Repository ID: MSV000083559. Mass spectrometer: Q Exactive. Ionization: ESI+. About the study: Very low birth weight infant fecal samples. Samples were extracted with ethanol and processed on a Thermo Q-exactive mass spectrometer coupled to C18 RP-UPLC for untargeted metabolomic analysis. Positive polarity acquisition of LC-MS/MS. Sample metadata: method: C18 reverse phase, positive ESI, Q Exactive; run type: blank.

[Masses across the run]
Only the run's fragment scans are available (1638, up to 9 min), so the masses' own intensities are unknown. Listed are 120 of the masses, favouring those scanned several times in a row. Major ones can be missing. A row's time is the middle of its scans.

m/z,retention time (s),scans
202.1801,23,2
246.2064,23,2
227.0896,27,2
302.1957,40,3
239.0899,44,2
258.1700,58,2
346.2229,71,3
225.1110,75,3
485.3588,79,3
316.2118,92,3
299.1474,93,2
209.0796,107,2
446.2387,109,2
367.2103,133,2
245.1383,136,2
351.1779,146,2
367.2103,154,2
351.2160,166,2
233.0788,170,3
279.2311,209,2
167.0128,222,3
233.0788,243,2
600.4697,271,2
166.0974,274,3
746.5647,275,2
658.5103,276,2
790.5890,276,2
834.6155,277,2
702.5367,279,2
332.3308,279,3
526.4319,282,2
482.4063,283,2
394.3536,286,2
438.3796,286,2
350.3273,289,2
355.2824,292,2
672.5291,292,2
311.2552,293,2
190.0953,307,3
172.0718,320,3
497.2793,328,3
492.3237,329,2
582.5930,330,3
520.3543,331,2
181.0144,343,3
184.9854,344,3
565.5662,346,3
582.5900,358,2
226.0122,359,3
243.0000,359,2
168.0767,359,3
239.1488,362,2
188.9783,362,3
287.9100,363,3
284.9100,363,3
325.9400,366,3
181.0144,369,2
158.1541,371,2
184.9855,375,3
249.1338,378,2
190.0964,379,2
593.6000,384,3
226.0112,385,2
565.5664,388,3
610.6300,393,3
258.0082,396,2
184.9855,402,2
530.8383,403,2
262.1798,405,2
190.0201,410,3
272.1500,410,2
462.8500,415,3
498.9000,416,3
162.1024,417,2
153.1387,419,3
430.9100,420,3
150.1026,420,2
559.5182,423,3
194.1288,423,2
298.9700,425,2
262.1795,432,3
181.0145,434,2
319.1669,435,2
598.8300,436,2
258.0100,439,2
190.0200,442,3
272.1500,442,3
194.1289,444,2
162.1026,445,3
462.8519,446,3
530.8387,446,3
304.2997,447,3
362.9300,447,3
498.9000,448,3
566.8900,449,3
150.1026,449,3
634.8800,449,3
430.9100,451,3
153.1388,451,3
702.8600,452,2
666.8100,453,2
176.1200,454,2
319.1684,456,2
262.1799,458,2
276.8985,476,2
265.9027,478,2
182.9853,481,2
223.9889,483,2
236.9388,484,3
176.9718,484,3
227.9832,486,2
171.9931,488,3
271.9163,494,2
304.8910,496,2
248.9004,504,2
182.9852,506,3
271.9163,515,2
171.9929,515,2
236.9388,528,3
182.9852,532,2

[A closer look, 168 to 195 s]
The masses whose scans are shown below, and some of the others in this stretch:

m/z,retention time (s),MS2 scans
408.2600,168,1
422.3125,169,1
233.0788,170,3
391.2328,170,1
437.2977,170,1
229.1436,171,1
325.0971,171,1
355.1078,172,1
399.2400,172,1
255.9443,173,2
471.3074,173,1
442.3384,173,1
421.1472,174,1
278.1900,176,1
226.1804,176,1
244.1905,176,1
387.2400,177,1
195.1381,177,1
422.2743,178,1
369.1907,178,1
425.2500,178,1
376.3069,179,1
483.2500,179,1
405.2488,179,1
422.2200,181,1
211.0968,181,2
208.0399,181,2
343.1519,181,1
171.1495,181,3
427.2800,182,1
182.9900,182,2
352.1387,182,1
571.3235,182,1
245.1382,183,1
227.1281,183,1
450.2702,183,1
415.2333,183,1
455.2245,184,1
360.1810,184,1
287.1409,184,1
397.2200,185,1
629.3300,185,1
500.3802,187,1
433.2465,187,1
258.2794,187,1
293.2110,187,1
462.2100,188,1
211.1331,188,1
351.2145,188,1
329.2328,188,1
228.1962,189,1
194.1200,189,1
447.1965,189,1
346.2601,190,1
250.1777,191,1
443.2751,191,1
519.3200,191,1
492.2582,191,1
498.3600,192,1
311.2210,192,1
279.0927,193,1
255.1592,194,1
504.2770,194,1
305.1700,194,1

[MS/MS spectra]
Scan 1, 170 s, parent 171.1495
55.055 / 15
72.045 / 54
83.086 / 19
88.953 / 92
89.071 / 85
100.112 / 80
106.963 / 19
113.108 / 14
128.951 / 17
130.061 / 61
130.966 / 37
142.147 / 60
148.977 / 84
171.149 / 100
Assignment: Ion C9H19N2O+, likely [M+H]+ of C9H18N2O; structure open.

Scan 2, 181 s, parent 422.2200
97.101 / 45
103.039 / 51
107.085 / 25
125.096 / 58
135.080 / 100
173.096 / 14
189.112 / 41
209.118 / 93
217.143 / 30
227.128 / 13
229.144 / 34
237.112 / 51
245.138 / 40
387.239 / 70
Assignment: Tentative composition C22H32NO7+. This scan alone may not settle the call. Estimated probability 0.70.
Assigned peaks:
  m/z 97.101 C7H13+
  m/z 103.039 C4H7O3+
  m/z 107.085 C8H11+
  m/z 125.096 C8H13O+
  m/z 135.080 C9H11O+
  m/z 173.096 C12H13O+
  m/z 189.112 C9H17O4+
  m/z 209.118 C12H17O3+
  m/z 217.143 C11H21O4+
  m/z 227.128 C12H19O4+
  m/z 229.144 C12H21O4+
  m/z 237.112 C13H17O4+
  m/z 245.138 C12H21O5+
Candidates for C22H28O7 [M+NH4]+, with the chance of each:
  12% CC(C)(c1ccc(OCC(O)CO)cc1)c1ccc(OCC(O)COC=O)cc1 (in silico)
  88% other

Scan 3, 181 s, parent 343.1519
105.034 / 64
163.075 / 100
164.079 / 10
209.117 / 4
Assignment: Tentatively Di(propylene glycol) dibenzoate, CC(COCC(C)OC(=O)c1ccccc1)OC(=O)c1ccccc1 (C20H22O5, [M+H]+). Estimated probability 0.60. Class: Benzene and substituted derivatives.
Assigned peaks:
  m/z 105.034 C7H5O+
  m/z 163.075 C10H11O2+
  m/z 209.117 C12H17O3+
Candidates for C20H22O5 [M+H]+, with the chance of each:
  60% Di(propylene glycol) dibenzoate, CC(COCC(C)OC(=O)c1ccccc1)OC(=O)c1ccccc1
  11% 2-(2-benzoyloxypropoxy)propyl benzoate, CC(COC(=O)c1ccccc1)OCC(C)OC(=O)c1ccccc1
  10% 3-(3-benzoyloxypropoxy)propyl benzoate, O=C(OCCCOCCCOC(=O)c1ccccc1)c1ccccc1
  9% 2-(1-benzoyloxypropan-2-yloxy)propyl benzoate, CC(COC(=O)c1ccccc1)OC(C)COC(=O)c1ccccc1
  10% other

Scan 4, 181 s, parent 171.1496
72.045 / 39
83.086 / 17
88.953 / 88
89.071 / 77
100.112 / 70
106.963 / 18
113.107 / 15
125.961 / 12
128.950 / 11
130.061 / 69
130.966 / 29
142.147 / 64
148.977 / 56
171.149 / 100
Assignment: Ion C9H19N2O+, likely [M+H]+ of C9H18N2O; structure open. Estimated probability 0.89.
Assigned peaks:
  m/z 72.045 C3H6NO+
  m/z 83.086 C6H11+
  m/z 89.071 C3H9N2O+
  m/z 100.112 C6H14N+
  m/z 113.107 C6H13N2+
  m/z 171.149 C9H19N2O+ (precursor)
Candidates for C9H18N2O [M+H]+, with the chance of each:
  32% 3-Cyclohexyl-1,1-dimethylurea, CN(C)C(=O)NC1CCCCC1
  4% 1-Cyclohexyl-3-ethylurea, CCNC(=O)NC1CCCCC1
  64% other

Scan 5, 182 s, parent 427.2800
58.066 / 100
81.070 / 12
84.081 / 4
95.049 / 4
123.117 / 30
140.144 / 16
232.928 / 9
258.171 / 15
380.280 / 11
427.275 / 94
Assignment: Formula candidates: C22H39N2O6+, score 0.30. By mass alone: 140.144 C9H18N+, 123.117 C9H15+, 81.070 C6H9+, 58.066 C3H8N+.

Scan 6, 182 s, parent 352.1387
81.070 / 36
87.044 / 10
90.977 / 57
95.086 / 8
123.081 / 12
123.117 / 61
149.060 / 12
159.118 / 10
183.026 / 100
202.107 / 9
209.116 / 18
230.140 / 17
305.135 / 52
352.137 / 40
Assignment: Precursor loses C8H13NO5 to 149.060. By mass alone: 159.118 C12H15+, 123.117 C9H15+, 95.086 C7H11+, 87.044 C4H7O2+, 81.070 C6H9+.

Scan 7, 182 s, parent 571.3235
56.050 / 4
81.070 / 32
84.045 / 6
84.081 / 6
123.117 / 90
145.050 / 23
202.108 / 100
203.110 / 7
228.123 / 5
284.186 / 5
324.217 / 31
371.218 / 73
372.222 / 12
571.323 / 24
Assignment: By mass alone: 123.117 C9H15+, 84.081 C5H10N+, 84.045 C4H6NO+, 81.070 C6H9+.

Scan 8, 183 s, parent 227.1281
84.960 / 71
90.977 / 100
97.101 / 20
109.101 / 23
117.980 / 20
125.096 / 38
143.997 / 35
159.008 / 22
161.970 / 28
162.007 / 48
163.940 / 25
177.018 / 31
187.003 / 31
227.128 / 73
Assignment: Composition C12H19O4+; not identified further. This scan alone may not settle the call. Some main peaks are unassigned, so the spectrum may be mixed.

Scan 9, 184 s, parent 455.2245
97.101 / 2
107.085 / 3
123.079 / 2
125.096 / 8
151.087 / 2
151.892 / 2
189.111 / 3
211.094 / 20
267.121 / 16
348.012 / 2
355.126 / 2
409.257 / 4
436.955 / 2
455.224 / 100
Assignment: Tentative composition C21H36NaO9+.
Assigned peaks:
  m/z 97.101 C7H13+
  m/z 107.085 C8H11+
  m/z 125.096 C8H13O+
  m/z 189.111 C9H17O4+
  m/z 211.094 C9H16NaO4+
  m/z 267.121 C12H20NaO5+
  m/z 455.224 C21H36NaO9+ (precursor)

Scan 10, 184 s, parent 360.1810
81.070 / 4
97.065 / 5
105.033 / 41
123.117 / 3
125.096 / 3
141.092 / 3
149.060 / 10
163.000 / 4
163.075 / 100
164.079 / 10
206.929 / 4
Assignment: Tentatively Di(propylene glycol) dibenzoate, CC(COCC(C)OC(=O)c1ccccc1)OC(=O)c1ccccc1 (C20H22O5, [M+NH4]+). Estimated probability 0.61. Class: Benzene and substituted derivatives.
Assigned peaks:
  m/z 97.065 C6H9O+
  m/z 105.033 C7H5O+
  m/z 149.060 C9H9O2+
  m/z 163.075 C10H11O2+
Candidates for C20H22O5 [M+NH4]+, with the chance of each:
  61% Di(propylene glycol) dibenzoate, CC(COCC(C)OC(=O)c1ccccc1)OC(=O)c1ccccc1
  14% 2-(2-benzoyloxypropoxy)propyl benzoate, CC(COC(=O)c1ccccc1)OCC(C)OC(=O)c1ccccc1
  6% 2-(1-benzoyloxypropan-2-yloxy)propyl benzoate, CC(COC(=O)c1ccccc1)OC(C)COC(=O)c1ccccc1
  4% 3-(3-benzoyloxypropoxy)propyl benzoate, O=C(OCCCOCCCOC(=O)c1ccccc1)c1ccccc1
  15% other

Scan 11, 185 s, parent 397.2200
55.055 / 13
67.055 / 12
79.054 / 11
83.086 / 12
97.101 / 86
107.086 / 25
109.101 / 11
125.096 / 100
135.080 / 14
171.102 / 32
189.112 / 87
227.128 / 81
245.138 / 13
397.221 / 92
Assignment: Formula candidates: C21H33O7+, score 0.15; C19H34NaO7+, score 0.08. By mass alone: 109.101 C8H13+, 107.086 C8H11+, 97.101 C7H13+, 83.086 C6H11+, 79.054 C6H7+, 67.055 C5H7+, 55.055 C4H7+.

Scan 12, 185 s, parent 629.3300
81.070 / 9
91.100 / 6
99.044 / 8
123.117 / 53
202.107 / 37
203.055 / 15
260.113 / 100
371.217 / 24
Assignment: Tentative composition C30H49N2O12+. Estimated probability 0.70.
Assigned peaks:
  m/z 81.070 C6H9+
  m/z 99.044 C5H7O2+
  m/z 123.117 C9H15+
  m/z 202.107 C9H16NO4+
  m/z 203.055 C8H11O6+
  m/z 260.113 C11H18NO6+
  m/z 371.217 C18H31N2O6+

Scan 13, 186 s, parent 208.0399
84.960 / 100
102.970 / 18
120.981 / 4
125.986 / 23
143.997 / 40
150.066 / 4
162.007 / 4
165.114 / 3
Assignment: Reads as calcium adduct ion (CaC7H10N3O2+). Estimated probability 0.80.

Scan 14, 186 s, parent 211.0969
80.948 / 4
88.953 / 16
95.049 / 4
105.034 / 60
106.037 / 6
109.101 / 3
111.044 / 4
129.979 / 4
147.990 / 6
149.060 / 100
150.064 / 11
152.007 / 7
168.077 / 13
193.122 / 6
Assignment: Tentatively 2-(2-Hydroxyethoxy)ethyl benzoate, O=C(OCCOCCO)c1ccccc1 (C11H14O4, [M+H]+). Estimated probability 0.56. Class: Benzene and substituted derivatives.
Assigned peaks:
  m/z 105.034 C7H5O+
  m/z 149.060 C9H9O2+
Candidates for C11H14O4 [M+H]+, with the chance of each:
  56% 2-(2-Hydroxyethoxy)ethyl benzoate, O=C(OCCOCCO)c1ccccc1
  44% other

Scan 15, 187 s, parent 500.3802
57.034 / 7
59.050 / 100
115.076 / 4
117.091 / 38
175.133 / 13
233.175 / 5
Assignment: [M+NH4]+ of C24H50O9, probably PPG (8), CC(O)COC(C)COC(C)COC(C)COC(C)COC(C)COC(C)COC(C)CO. Estimated probability 0.72. Class: Organooxygen compounds.
Assigned peaks:
  m/z 57.034 C3H5O+
  m/z 59.050 C3H7O+
  m/z 117.091 C6H13O2+
  m/z 175.133 C9H19O3+
  m/z 233.175 C12H25O4+
Candidates for C24H50O9 [M+NH4]+, with the chance of each:
  72% PPG (8), CC(O)COC(C)COC(C)COC(C)COC(C)COC(C)COC(C)COC(C)CO
  6% CC(O)COC(C)COC(C)COC(C)COCC(C)OCC(C)OCC(C)OCC(C)O
  22% other

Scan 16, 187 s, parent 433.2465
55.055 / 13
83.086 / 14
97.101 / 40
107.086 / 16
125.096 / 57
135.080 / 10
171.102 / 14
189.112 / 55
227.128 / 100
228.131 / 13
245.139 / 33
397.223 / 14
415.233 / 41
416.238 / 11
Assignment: Reads as magnesium adduct ion (MgC18H39N3O5S+). Estimated probability 0.54.

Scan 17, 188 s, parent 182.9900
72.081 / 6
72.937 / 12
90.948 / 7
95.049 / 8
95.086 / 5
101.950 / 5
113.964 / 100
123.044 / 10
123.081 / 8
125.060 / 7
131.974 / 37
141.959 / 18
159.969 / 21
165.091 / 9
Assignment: Reads as inorganic or metal-containing ion. This scan alone may not settle the call. Estimated probability 0.78.

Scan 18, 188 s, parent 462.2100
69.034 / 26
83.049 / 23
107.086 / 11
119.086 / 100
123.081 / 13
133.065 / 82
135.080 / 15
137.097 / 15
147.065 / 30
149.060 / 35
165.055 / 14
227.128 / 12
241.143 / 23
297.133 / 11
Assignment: Ion C24H32NO8+, likely [M+NH4]+ of C24H28O8; structure open. This scan alone may not settle the call. Estimated probability 0.82.
Assigned peaks:
  m/z 69.034 C4H5O+
  m/z 83.049 C5H7O+
  m/z 107.086 C8H11+
  m/z 119.086 C9H11+
  m/z 123.081 C8H11O+
  m/z 133.065 C9H9O+
  m/z 135.080 C9H11O+
  m/z 137.097 C9H13O+
  m/z 147.065 C6H11O4+
  m/z 149.060 C9H9O2+
  m/z 165.055 C9H9O3+
  m/z 227.128 C12H19O4+
  m/z 241.143 C13H21O4+
  m/z 297.133 C15H21O6+

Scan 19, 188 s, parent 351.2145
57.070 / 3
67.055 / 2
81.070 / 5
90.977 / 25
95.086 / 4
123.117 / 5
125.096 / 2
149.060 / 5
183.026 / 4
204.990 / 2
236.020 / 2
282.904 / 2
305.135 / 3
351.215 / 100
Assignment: Tentative composition C20H31O5+. This scan alone may not settle the call.

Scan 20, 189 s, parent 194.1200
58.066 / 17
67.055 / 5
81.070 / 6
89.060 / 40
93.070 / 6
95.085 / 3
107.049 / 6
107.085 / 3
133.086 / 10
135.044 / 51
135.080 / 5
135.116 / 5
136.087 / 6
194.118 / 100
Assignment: Ion C11H16NO2+, likely [M+H]+ of C11H15NO2; structure open. Estimated probability 0.76.
Assigned peaks:
  m/z 58.066 C3H8N+
  m/z 67.055 C5H7+
  m/z 81.070 C6H9+
  m/z 93.070 C7H9+
  m/z 95.085 C7H11+
  m/z 107.049 C7H7O+
  m/z 107.085 C8H11+
  m/z 135.044 C8H7O2+
  m/z 135.080 C9H11O+
  m/z 135.116 C10H15+
  m/z 194.118 C11H16NO2+ (precursor)
Candidates for C11H15NO2 [M+H]+, with the chance of each:
  20% Butyl 4-aminobenzoate, CCCCOC(=O)c1ccc(N)cc1
  4% pentyl pyridine-4-carboxylate, CCCCCOC(=O)c1ccncc1
  76% other

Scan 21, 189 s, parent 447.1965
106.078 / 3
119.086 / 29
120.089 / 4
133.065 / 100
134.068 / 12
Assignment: Formula candidates: C19H31N2O10+, score 0.11. By mass alone: 119.086 C9H11+.

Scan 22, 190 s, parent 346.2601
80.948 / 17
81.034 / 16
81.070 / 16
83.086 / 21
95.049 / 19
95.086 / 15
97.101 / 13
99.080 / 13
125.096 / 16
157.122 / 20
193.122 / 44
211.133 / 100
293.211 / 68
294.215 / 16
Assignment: Ion C18H36NO5+, likely [M+NH4]+ of C18H32O5; structure open. Estimated probability 0.97.
Assigned peaks:
  m/z 81.034 C5H5O+
  m/z 81.070 C6H9+
  m/z 83.086 C6H11+
  m/z 95.049 C6H7O+
  m/z 95.086 C7H11+
  m/z 97.101 C7H13+
  m/z 99.080 C6H11O+
  m/z 125.096 C8H13O+
  m/z 157.122 C9H17O2+
  m/z 293.211 C18H29O3+

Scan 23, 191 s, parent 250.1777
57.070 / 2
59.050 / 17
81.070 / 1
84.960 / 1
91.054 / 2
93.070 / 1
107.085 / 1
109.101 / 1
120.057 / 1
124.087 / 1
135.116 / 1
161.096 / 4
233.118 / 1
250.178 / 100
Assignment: Ion C13H25NNaO2+, likely [M+Na]+ of C13H25NO2; structure open. This ion alone may not settle the call. Estimated probability 0.79.
Assigned peaks:
  m/z 57.070 C4H9+
  m/z 59.050 C3H7O+
  m/z 81.070 C6H9+
  m/z 91.054 C7H7+
  m/z 93.070 C7H9+
  m/z 107.085 C8H11+
  m/z 109.101 C8H13+
  m/z 135.116 C10H15+
  m/z 250.178 C13H25NNaO2+ (precursor)

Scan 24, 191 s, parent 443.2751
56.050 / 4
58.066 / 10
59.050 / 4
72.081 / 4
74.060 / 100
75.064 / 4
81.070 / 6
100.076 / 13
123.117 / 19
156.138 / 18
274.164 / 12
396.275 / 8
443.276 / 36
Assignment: Ion C22H39N2O7+, likely [M+H]+ of C22H38N2O7; structure open. Estimated probability 0.77.
Assigned peaks:
  m/z 56.050 C3H6N+
  m/z 58.066 C3H8N+
  m/z 72.081 C4H10N+
  m/z 74.060 C3H8NO+
  m/z 81.070 C6H9+
  m/z 100.076 C5H10NO+
  m/z 123.117 C9H15+
  m/z 156.138 C9H18NO+
  m/z 274.164 C13H24NO5+
  m/z 443.276 C22H39N2O7+ (precursor)

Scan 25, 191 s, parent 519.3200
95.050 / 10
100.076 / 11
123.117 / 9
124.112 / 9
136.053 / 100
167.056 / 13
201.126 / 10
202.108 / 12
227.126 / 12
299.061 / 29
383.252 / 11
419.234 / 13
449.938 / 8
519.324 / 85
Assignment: By mass alone: 124.112 C8H14N+, 123.117 C9H15+, 95.050 C6H7O+.

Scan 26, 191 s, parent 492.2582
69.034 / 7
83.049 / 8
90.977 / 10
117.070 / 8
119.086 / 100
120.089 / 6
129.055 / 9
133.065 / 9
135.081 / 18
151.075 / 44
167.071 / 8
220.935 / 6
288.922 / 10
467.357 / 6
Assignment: Formula candidates: C26H38NO8+, score 0.22. By mass alone: 119.086 C9H11+, 117.070 C9H9+, 69.034 C4H5O+.

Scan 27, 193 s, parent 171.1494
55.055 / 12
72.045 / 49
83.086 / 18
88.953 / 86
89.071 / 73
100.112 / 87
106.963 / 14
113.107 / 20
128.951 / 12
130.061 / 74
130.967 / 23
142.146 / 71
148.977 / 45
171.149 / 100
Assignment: Ion C9H19N2O+, likely [M+H]+ of C9H18N2O; structure open. Estimated probability 0.89.
Assigned peaks:
  m/z 55.055 C4H7+
  m/z 72.045 C3H6NO+
  m/z 83.086 C6H11+
  m/z 89.071 C3H9N2O+
  m/z 100.112 C6H14N+
  m/z 113.107 C6H13N2+
  m/z 171.149 C9H19N2O+ (precursor)
Candidates for C9H18N2O [M+H]+, with the chance of each:
  32% 3-Cyclohexyl-1,1-dimethylurea, CN(C)C(=O)NC1CCCCC1
  4% 1-Cyclohexyl-3-ethylurea, CCNC(=O)NC1CCCCC1
  64% other

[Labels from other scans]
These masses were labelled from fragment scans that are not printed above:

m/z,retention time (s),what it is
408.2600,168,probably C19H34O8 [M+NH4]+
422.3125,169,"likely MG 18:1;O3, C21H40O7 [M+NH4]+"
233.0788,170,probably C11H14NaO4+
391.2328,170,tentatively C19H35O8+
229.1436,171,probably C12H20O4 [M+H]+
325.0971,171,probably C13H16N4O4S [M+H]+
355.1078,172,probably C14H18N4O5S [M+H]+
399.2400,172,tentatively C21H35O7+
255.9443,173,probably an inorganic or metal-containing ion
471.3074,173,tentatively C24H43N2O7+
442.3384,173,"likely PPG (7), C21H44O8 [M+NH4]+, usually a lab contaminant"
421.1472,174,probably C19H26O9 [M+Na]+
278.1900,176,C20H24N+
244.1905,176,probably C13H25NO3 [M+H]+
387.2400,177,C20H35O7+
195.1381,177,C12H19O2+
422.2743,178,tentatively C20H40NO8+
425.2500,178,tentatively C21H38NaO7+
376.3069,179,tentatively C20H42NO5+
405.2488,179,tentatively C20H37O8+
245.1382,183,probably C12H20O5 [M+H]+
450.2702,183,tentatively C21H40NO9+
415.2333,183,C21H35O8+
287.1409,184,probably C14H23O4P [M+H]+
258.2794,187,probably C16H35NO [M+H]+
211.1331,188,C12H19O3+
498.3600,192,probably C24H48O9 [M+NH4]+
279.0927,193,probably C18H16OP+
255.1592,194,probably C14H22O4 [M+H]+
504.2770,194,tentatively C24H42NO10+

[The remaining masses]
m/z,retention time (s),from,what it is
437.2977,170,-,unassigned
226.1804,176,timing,probably [M+H-H2O]+ of the molecule that gives 244.1905 (C13H25NO3)
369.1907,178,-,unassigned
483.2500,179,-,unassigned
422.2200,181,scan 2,tentatively C22H32NO7+
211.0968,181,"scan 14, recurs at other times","tentatively 2-(2-Hydroxyethoxy)ethyl benzoate, C11H14O4 [M+H]+, usually a lab contaminant (perhaps background, or a peak's tail)"
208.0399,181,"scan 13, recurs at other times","probably a calcium adduct ion (perhaps background, or a peak's tail)"
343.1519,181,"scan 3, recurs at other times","tentatively Di(propylene glycol) dibenzoate, C20H22O5 [M+H]+, usually a lab contaminant (perhaps background, or a peak's tail)"
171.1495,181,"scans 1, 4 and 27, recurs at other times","probably C9H18N2O [M+H]+ (perhaps background, or a peak's tail)"
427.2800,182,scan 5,unassigned
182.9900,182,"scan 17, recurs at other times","probably an inorganic or metal-containing ion (perhaps background, or a peak's tail)"
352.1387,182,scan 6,unassigned
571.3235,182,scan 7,unassigned
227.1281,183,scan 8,probably C12H19O4+ (the spectrum may be mixed)
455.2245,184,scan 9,tentatively C21H36NaO9+
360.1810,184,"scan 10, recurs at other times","tentatively Di(propylene glycol) dibenzoate, C20H22O5 [M+NH4]+, usually a lab contaminant (perhaps background, or a peak's tail)"
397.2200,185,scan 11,unassigned
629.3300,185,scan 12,tentatively C30H49N2O12+
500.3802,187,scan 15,"likely PPG (8), C24H50O9 [M+NH4]+, usually a lab contaminant"
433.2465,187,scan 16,probably a magnesium adduct ion
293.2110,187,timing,probably [M+H-2H2O]+ of the molecule that gives 346.2601 (C18H32O5)
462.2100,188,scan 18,probably C24H28O8 [M+NH4]+
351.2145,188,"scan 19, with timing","tentatively C20H31O5+, though it may just be [M+Na]+ of the molecule that gives 346.2601 (C18H32O5)"
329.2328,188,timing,probably [M+H]+ of the molecule that gives 346.2601 (C18H32O5)
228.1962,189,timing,probably [M+H]+ of the molecule that gives 250.1777 (C13H25NO2)
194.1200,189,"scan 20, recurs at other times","probably C11H15NO2 [M+H]+ (perhaps background, or a peak's tail)"
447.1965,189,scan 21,unassigned
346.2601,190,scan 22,probably C18H32O5 [M+NH4]+
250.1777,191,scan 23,probably C13H25NO2 [M+Na]+
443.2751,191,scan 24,probably C22H38N2O7 [M+H]+
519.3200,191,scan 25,unassigned
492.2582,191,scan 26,unassigned
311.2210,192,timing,probably [M+H-H2O]+ of the molecule that gives 346.2601 (C18H32O5)
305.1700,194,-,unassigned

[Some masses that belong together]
- At 176 s, 2 masses probably come from one molecule, C13H25NO3: 244.1905 [M+H]+ and 226.1804 [M+H-H2O]+.
- At 190 s, 4 masses probably come from one molecule, C18H32O5: 346.2601 [M+NH4]+, 329.2328 [M+H]+, 311.2210 [M+H-H2O]+ and 293.2110 [M+H-2H2O]+.
- At 191 s, 2 masses probably come from one molecule, C13H25NO2: 250.1777 [M+Na]+ and 228.1962 [M+H]+.